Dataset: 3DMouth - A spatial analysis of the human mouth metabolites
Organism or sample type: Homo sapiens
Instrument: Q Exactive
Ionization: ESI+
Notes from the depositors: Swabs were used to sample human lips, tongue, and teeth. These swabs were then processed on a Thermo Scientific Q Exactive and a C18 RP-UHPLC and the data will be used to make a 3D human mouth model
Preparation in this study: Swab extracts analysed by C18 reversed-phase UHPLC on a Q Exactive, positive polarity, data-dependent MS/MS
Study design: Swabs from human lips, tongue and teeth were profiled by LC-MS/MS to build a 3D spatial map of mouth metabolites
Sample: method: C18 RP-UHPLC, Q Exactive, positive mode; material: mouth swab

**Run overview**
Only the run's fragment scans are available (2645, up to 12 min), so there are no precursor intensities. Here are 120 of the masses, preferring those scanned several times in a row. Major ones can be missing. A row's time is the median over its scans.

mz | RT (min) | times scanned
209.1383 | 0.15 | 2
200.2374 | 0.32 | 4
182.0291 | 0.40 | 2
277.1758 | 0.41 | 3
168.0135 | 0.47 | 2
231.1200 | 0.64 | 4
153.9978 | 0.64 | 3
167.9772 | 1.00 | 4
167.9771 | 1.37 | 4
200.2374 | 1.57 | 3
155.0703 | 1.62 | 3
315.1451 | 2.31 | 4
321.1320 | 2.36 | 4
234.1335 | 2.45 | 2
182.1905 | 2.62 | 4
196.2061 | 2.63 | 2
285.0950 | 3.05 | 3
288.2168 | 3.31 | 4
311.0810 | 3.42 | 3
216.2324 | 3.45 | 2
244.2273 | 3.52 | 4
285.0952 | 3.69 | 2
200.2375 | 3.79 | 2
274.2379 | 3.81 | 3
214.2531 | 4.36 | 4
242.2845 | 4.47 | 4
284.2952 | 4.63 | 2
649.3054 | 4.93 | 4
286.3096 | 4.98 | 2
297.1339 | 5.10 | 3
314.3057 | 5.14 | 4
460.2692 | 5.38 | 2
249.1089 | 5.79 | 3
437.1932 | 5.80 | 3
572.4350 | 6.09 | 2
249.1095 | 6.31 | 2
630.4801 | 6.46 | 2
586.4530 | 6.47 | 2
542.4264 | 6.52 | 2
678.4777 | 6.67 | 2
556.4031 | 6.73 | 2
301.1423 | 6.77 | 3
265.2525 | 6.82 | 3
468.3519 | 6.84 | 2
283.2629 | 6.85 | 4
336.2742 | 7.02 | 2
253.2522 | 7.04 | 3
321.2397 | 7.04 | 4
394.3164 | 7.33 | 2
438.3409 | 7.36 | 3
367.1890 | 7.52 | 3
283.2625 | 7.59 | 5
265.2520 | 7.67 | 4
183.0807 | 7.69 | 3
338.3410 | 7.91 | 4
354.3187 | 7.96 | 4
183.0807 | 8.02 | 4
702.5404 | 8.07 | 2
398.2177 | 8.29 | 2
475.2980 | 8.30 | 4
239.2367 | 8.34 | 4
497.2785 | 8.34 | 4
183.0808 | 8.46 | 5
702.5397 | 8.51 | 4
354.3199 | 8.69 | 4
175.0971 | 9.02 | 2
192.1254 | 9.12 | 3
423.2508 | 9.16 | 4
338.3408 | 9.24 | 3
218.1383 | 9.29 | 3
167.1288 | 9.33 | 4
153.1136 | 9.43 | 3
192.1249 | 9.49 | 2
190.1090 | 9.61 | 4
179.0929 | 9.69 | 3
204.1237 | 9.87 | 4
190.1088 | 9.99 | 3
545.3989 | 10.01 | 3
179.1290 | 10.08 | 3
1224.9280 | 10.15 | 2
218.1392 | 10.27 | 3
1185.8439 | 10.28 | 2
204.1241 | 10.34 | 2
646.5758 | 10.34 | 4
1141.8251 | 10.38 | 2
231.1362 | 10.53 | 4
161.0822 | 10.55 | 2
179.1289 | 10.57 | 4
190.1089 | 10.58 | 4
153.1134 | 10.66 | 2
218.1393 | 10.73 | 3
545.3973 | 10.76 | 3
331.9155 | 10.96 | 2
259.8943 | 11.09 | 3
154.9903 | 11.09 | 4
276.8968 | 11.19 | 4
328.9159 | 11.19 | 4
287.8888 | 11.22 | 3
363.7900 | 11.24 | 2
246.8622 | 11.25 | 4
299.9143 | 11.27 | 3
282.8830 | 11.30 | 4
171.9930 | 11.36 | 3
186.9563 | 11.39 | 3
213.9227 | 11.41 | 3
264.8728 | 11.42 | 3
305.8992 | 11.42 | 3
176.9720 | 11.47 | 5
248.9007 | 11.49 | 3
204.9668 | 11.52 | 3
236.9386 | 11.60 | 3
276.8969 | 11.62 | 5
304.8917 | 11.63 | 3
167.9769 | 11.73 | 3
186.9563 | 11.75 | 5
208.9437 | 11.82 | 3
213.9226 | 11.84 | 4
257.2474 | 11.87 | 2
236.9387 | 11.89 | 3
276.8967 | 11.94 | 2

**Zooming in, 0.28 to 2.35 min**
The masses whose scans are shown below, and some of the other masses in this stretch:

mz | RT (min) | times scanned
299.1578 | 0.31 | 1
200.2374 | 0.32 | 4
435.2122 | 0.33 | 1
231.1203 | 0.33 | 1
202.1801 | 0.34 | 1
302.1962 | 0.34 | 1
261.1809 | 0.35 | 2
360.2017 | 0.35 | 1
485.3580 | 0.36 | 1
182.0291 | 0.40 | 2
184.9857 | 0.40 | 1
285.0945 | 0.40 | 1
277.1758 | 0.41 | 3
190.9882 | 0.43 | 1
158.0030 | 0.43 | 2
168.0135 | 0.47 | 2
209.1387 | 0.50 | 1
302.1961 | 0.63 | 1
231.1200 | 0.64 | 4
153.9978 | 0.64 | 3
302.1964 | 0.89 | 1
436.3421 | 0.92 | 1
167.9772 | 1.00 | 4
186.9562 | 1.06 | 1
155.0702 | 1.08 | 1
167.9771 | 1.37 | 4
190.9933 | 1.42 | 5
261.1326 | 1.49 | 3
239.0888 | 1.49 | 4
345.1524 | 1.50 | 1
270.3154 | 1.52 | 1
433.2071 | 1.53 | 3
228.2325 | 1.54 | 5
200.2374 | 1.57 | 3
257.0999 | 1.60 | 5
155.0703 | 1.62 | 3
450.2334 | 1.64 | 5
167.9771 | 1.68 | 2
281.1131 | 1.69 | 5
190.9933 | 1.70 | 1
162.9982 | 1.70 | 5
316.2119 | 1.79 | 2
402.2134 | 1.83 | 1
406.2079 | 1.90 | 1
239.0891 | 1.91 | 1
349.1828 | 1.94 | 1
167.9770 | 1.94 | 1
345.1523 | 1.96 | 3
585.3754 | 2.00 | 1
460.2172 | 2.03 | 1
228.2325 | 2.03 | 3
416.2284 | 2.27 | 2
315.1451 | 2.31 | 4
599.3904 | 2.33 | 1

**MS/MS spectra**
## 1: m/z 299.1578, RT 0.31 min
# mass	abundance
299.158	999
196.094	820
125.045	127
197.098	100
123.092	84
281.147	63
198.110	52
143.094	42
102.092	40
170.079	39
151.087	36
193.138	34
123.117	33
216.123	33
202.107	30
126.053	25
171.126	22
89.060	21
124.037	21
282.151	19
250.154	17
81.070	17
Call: C12H24N2NaO5+; most likely C12H24N2O5 as [M+Na]+. No structure assigned. Likely class: Oxazinanes. This ion alone may not settle the call.
Peak assignments:
- 102.092: C5H12NO+
- 123.092: C7H11N2+
- 123.117: C9H15+
- 125.045: C3H9O5+
- 151.087: C8H11N2O+
- 170.079: C6H13NNaO3+
- 196.094: C8H15NNaO3+
- 198.110: C8H17NNaO3+
- 281.147: C12H22N2NaO4+
- 299.158: precursor

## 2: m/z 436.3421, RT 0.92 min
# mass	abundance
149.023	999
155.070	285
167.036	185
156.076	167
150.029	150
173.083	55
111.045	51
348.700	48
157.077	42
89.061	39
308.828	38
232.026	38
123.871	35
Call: C26H46NO4+; most likely C26H42O4 as [M+NH4]+. No structure assigned. Likely class: Benzene and substituted derivatives. A better scan would help confirm this.
Peak assignments:
- 111.045: C6H7O2+
- 149.023: C8H5O3+
- 167.036: C8H7O4+
- 173.083: C8H13O4+
Structure candidates for C26H42O4 [M+NH4]+, most likely first:
- Dinonyl phthalate, CCCCCCCCCOC(=O)c1ccccc1C(=O)OCCCCCCCCC, p=0.08
- bis(2-ethylheptyl) benzene-1,2-dicarboxylate, CCCCCC(CC)COC(=O)c1ccccc1C(=O)OCC(CC)CCCCC, p=0.04
- Di(2,6-dimethyl-4-heptyl) phthalate, CC(C)CC(CC(C)C)OC(=O)c1ccccc1C(=O)OC(CC(C)C)CC(C)C, p=0.04
- dinonan-2-yl benzene-1,3-dicarboxylate, CCCCCCCC(C)OC(=O)c1cccc(C(=O)OC(C)CCCCCCC)c1, p=0.04
- other, p=0.80

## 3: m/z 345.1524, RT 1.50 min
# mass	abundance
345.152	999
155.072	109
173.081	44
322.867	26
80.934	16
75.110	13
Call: Formula candidates: C14H26NaO8+, score 0.09. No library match.

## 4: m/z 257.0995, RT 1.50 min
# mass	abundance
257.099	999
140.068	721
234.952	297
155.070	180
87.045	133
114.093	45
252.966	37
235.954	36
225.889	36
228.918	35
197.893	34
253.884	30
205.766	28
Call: Ion formula probably C10H18NaO6+. This ion alone may not settle the call.

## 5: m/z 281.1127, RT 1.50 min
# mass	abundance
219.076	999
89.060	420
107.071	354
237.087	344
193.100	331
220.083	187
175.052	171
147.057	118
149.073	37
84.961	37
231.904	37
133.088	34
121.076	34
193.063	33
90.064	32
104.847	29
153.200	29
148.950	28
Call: Fragments with one fitting formula: 107.071 C4H11O3+, 89.060 C4H9O2+. Possible markers: 89.060 (polyethylene glycol unit). Formula candidates: C13H17N2O5+, score 0.30. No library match.

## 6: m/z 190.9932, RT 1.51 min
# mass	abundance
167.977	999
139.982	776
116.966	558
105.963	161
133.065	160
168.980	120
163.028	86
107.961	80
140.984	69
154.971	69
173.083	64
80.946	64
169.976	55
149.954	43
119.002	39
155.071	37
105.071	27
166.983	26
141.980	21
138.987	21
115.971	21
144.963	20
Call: Reads as inorganic or metal-containing ion.

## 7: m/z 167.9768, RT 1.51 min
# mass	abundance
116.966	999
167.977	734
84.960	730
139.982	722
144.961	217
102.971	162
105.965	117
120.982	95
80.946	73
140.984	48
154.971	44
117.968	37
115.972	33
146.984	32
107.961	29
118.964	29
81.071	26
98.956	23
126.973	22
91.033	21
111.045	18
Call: Reads as inorganic or metal-containing ion.

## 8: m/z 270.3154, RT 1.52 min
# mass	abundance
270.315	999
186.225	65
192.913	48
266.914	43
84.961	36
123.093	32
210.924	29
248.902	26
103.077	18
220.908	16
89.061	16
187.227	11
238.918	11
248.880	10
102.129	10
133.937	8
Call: Ion formula probably C18H40N+. A better scan would help confirm this.

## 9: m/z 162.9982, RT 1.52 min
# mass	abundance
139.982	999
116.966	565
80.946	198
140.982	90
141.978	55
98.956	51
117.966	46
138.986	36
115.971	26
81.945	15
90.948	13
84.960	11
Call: Reads as inorganic or metal-containing ion.

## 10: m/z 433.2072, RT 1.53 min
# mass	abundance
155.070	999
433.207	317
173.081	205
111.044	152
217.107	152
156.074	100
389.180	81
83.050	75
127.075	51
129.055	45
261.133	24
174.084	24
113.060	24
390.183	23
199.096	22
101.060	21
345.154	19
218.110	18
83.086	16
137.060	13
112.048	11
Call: [M+H]+ of C20H32O10; best candidate, uncertain: 1,4,7,14,17,20-hexaoxacyclohexacosane-8,13,21,26-tetrone, O=C1CCCCC(=O)OCCOCCOC(=O)CCCCC(=O)OCCOCCO1. Likely class: Carboxylic acids and derivatives.
Peak assignments:
- 83.050: C5H7O+
- 111.044: C6H7O2+
- 127.075: C7H11O2+
- 129.055: C6H9O3+
- 173.081: C8H13O4+
- 217.107: C10H17O5+
- 389.180: C18H29O9+
- 433.207: precursor
Structure candidates for C20H32O10 [M+H]+, most likely first:
- 1,4,7,14,17,20-hexaoxacyclohexacosane-8,13,21,26-tetrone, O=C1CCCCC(=O)OCCOCCOC(=O)CCCCC(=O)OCCOCCO1, p=0.67
- other, p=0.33

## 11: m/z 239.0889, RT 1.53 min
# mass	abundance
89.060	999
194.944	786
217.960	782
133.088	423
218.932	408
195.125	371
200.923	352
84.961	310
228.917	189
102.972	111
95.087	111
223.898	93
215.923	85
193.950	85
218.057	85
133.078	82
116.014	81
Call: The ion is C10H16NaO5+. This ion alone may not settle the call. Much of the strong signal is not assigned to this ion.

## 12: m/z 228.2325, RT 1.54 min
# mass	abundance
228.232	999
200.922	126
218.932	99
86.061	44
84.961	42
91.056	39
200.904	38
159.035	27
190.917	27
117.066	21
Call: Ion formula probably C14H30NO+. A better scan would help confirm this.

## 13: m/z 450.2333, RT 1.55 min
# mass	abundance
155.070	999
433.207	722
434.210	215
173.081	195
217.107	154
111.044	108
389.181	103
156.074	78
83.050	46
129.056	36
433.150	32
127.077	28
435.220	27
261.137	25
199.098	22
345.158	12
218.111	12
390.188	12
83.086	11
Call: [M+NH4]+ of C20H32O10, probably 1,4,7,14,17,20-hexaoxacyclohexacosane-8,13,21,26-tetrone, O=C1CCCCC(=O)OCCOCCOC(=O)CCCCC(=O)OCCOCCO1. Likely class: Carboxylic acids and derivatives.
Peak assignments:
- 83.050: C5H7O+
- 111.044: C6H7O2+
- 173.081: C8H13O4+
- 217.107: C10H17O5+
- 389.181: C18H29O9+
- 433.207: C20H33O10+
Structure candidates for C20H32O10 [M+NH4]+, most likely first:
- 1,4,7,14,17,20-hexaoxacyclohexacosane-8,13,21,26-tetrone, O=C1CCCCC(=O)OCCOCCOC(=O)CCCCC(=O)OCCOCCO1, p=0.74
- other, p=0.26

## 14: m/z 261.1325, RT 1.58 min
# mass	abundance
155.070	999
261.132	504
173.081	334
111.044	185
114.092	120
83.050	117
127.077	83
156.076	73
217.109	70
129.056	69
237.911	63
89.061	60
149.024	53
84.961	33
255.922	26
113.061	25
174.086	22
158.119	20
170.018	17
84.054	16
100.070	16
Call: Reads as magnesium adduct ion (MgC12H19N3O2+).

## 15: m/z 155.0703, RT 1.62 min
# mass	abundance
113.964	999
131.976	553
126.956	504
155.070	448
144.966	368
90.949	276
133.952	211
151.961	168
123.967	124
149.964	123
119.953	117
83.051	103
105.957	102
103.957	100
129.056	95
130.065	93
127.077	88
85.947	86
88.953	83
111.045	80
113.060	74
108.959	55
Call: The ion is C8H11O3+. Possibly formed in the source. Much of the strong signal is not assigned to this ion.

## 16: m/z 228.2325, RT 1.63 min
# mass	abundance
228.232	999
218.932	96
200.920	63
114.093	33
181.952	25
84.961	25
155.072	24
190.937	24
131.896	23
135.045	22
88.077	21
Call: Ion formula probably C14H30NO+. A better scan would help confirm this.

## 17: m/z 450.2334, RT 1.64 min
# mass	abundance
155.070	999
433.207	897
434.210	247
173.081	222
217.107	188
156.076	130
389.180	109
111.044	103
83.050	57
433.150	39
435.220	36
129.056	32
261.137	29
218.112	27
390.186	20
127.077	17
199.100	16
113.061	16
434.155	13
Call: [M+NH4]+ of C20H32O10, probably 1,4,7,14,17,20-hexaoxacyclohexacosane-8,13,21,26-tetrone, O=C1CCCCC(=O)OCCOCCOC(=O)CCCCC(=O)OCCOCCO1. Likely class: Carboxylic acids and derivatives.
Peak assignments:
- 83.050: C5H7O+
- 111.044: C6H7O2+
- 173.081: C8H13O4+
- 217.107: C10H17O5+
- 389.180: C18H29O9+
- 433.207: C20H33O10+
Structure candidates for C20H32O10 [M+NH4]+, most likely first:
- 1,4,7,14,17,20-hexaoxacyclohexacosane-8,13,21,26-tetrone, O=C1CCCCC(=O)OCCOCCOC(=O)CCCCC(=O)OCCOCCO1, p=0.74
- other, p=0.26

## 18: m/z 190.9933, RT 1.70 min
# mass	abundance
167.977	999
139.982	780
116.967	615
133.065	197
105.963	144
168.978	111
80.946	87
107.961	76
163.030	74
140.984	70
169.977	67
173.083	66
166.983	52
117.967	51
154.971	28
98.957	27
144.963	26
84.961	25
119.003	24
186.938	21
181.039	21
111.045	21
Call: Reads as inorganic or metal-containing ion.

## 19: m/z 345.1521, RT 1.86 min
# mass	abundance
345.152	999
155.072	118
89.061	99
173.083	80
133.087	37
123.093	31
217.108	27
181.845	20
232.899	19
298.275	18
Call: Ion formula probably C14H26NaO8+. This ion alone may not settle the call.
Peak assignments:
- 89.061: C4H9O2+
- 133.087: C6H13O3+
- 173.083: C8H13O4+
- 217.108: C10H17O5+
- 345.152: precursor

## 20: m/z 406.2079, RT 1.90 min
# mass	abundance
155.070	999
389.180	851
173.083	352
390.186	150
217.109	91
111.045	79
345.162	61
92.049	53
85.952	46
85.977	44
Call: Tentatively 1,4,7,14,17-pentaoxacyclotricosane-8,13,18,23-tetrone, O=C1CCCCC(=O)OCCOC(=O)CCCCC(=O)OCCOCCO1 or a related isomer (C18H28O9, [M+NH4]+). Likely class: Carboxylic acids and derivatives.
Peak assignments:
- 111.045: C6H7O2+
- 173.083: C8H13O4+
- 217.109: C10H17O5+
- 389.180: C18H29O9+
Structure candidates for C18H28O9 [M+NH4]+, most likely first:
- 1,4,7,14,17-pentaoxacyclotricosane-8,13,18,23-tetrone, O=C1CCCCC(=O)OCCOC(=O)CCCCC(=O)OCCOCCO1, p=0.38
- other, p=0.62

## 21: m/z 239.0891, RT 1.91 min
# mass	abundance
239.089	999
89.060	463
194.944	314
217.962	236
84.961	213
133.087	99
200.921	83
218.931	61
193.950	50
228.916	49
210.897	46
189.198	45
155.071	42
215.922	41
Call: The ion is C10H16NaO5+. This ion alone may not settle the call.

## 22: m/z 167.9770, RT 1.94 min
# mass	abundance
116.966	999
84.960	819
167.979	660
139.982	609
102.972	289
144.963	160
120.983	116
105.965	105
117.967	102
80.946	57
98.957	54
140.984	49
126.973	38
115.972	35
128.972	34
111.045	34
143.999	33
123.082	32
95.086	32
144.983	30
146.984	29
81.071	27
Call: Reads as inorganic or metal-containing ion.

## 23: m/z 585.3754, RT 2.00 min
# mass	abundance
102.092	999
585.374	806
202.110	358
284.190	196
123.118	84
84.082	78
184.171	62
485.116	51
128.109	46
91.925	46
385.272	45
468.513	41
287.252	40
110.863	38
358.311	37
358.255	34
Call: Ion formula probably C30H53N2O9+.
Peak assignments:
- 84.082: C5H10N+
- 102.092: C5H12NO+
- 123.118: C9H15+
- 128.109: C7H14NO+
- 184.171: C11H22NO+
- 202.110: C9H16NO4+
- 287.252: C19H31N2+
- 385.272: C20H37N2O5+
- 585.374: precursor
Structure candidates for C30H52N2O9 [M+H]+, most likely first:
- CC1(C)CC(OC(=O)CCC(=O)OC2CC(C)(C)N(CCOC(=O)CCC(=O)O)C(C)(C)C2)CC(C)(C)N1CCO (in silico), p=0.10
- other, p=0.90

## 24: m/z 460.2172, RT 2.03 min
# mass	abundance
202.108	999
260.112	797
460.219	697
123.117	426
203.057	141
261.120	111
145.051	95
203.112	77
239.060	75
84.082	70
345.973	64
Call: Ion formula probably C21H34NO10+.
Peak assignments:
- 84.082: C5H10N+
- 123.117: C9H15+
- 145.051: C6H9O4+
- 202.108: C9H16NO4+
- 203.057: C8H11O6+
- 260.112: C11H18NO6+
- 460.219: precursor
Structure candidates for C21H33NO10 [M+H]+, most likely first:
- CC1(C)CC(OC(=O)CCC(=O)O)CC(C)(C)N1CCOC(=O)CCC(=O)OCC(=O)O (in silico), p=0.11
- other, p=0.89

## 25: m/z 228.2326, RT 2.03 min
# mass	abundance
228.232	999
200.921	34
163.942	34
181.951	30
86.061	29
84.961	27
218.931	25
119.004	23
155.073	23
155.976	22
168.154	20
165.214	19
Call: Ion formula probably C14H30NO+. A better scan would help confirm this.

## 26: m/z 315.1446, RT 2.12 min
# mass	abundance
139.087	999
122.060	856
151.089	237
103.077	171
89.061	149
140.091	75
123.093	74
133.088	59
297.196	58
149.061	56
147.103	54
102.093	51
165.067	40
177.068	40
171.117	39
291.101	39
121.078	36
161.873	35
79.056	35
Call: Fragments with one fitting formula: 123.093 C7H11N2+, 89.061 C4H9O2+. No confident formula. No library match.

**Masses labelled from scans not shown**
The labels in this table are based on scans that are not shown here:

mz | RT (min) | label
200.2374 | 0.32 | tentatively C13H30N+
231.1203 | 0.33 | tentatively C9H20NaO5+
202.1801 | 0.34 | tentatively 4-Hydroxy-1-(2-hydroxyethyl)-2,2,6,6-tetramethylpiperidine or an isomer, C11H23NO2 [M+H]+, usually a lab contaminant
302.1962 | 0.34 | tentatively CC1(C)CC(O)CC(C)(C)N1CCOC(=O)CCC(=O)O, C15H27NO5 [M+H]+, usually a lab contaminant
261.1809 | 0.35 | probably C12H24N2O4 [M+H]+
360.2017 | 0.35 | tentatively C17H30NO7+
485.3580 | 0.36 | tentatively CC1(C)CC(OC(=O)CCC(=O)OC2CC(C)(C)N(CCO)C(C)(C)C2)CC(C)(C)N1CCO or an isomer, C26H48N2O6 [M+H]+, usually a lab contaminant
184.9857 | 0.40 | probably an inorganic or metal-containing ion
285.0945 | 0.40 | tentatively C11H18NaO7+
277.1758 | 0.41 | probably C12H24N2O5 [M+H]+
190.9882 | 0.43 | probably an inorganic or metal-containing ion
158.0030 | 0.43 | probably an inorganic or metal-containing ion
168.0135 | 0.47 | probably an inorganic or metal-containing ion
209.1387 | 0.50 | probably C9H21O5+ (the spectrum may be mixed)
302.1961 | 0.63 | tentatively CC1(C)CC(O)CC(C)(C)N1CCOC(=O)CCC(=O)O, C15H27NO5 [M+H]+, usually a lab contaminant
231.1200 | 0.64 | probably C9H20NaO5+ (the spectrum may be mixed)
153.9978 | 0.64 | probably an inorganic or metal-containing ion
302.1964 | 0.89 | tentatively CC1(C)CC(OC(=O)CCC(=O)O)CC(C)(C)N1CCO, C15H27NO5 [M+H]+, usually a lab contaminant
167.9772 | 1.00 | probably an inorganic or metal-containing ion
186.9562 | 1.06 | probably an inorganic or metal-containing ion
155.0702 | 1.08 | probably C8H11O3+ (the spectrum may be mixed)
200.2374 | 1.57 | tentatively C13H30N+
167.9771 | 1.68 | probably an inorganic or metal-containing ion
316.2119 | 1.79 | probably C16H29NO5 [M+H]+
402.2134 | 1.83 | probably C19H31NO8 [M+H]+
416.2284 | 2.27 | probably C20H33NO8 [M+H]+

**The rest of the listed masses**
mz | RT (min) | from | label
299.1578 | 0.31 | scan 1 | probably C12H24N2O5 [M+Na]+
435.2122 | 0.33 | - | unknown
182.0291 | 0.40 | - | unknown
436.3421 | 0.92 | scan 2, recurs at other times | probably C26H42O4 [M+NH4]+ (perhaps background, or a peak's tail)
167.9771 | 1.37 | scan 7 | probably an inorganic or metal-containing ion
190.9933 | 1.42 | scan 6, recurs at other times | probably an inorganic or metal-containing ion (perhaps background, or a peak's tail)
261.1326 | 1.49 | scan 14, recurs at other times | probably a magnesium adduct ion (perhaps background, or a peak's tail)
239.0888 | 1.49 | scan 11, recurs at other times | probably C10H16NaO5+ (the spectrum may be mixed) (perhaps background, or a peak's tail)
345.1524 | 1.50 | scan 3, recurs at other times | unknown (perhaps background, or a peak's tail)
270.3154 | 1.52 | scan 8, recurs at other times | tentatively C18H40N+ (perhaps background, or a peak's tail)
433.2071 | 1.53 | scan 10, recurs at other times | tentatively 1,4,7,14,17,20-hexaoxacyclohexacosane-8,13,21,26-tetrone, C20H32O10 [M+H]+, usually a lab contaminant (perhaps background, or a peak's tail)
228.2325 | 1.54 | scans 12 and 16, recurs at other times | tentatively C14H30NO+ (perhaps background, or a peak's tail)
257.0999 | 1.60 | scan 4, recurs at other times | tentatively C10H18NaO6+ (perhaps background, or a peak's tail)
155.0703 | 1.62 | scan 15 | probably C8H11O3+ (the spectrum may be mixed)
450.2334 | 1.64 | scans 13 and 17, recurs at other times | likely 1,4,7,14,17,20-hexaoxacyclohexacosane-8,13,21,26-tetrone, C20H32O10 [M+NH4]+, usually a lab contaminant (perhaps background, or a peak's tail)
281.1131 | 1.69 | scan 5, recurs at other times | unknown (perhaps background, or a peak's tail)
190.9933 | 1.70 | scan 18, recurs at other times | probably an inorganic or metal-containing ion (perhaps background, or a peak's tail)
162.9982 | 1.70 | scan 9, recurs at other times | probably an inorganic or metal-containing ion (perhaps background, or a peak's tail)
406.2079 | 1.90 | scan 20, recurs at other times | tentatively 1,4,7,14,17-pentaoxacyclotricosane-8,13,18,23-tetrone or an isomer, C18H28O9 [M+NH4]+, usually a lab contaminant (perhaps background, or a peak's tail)
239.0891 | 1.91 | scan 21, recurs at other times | probably C10H16NaO5+ (perhaps background, or a peak's tail)
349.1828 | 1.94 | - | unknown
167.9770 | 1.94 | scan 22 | probably an inorganic or metal-containing ion
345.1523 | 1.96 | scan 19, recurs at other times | tentatively C14H26NaO8+ (perhaps background, or a peak's tail)
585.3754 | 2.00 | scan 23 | tentatively C30H53N2O9+
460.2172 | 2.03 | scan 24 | tentatively C21H34NO10+
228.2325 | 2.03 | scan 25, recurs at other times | tentatively C14H30NO+ (perhaps background, or a peak's tail)
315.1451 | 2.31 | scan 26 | unknown
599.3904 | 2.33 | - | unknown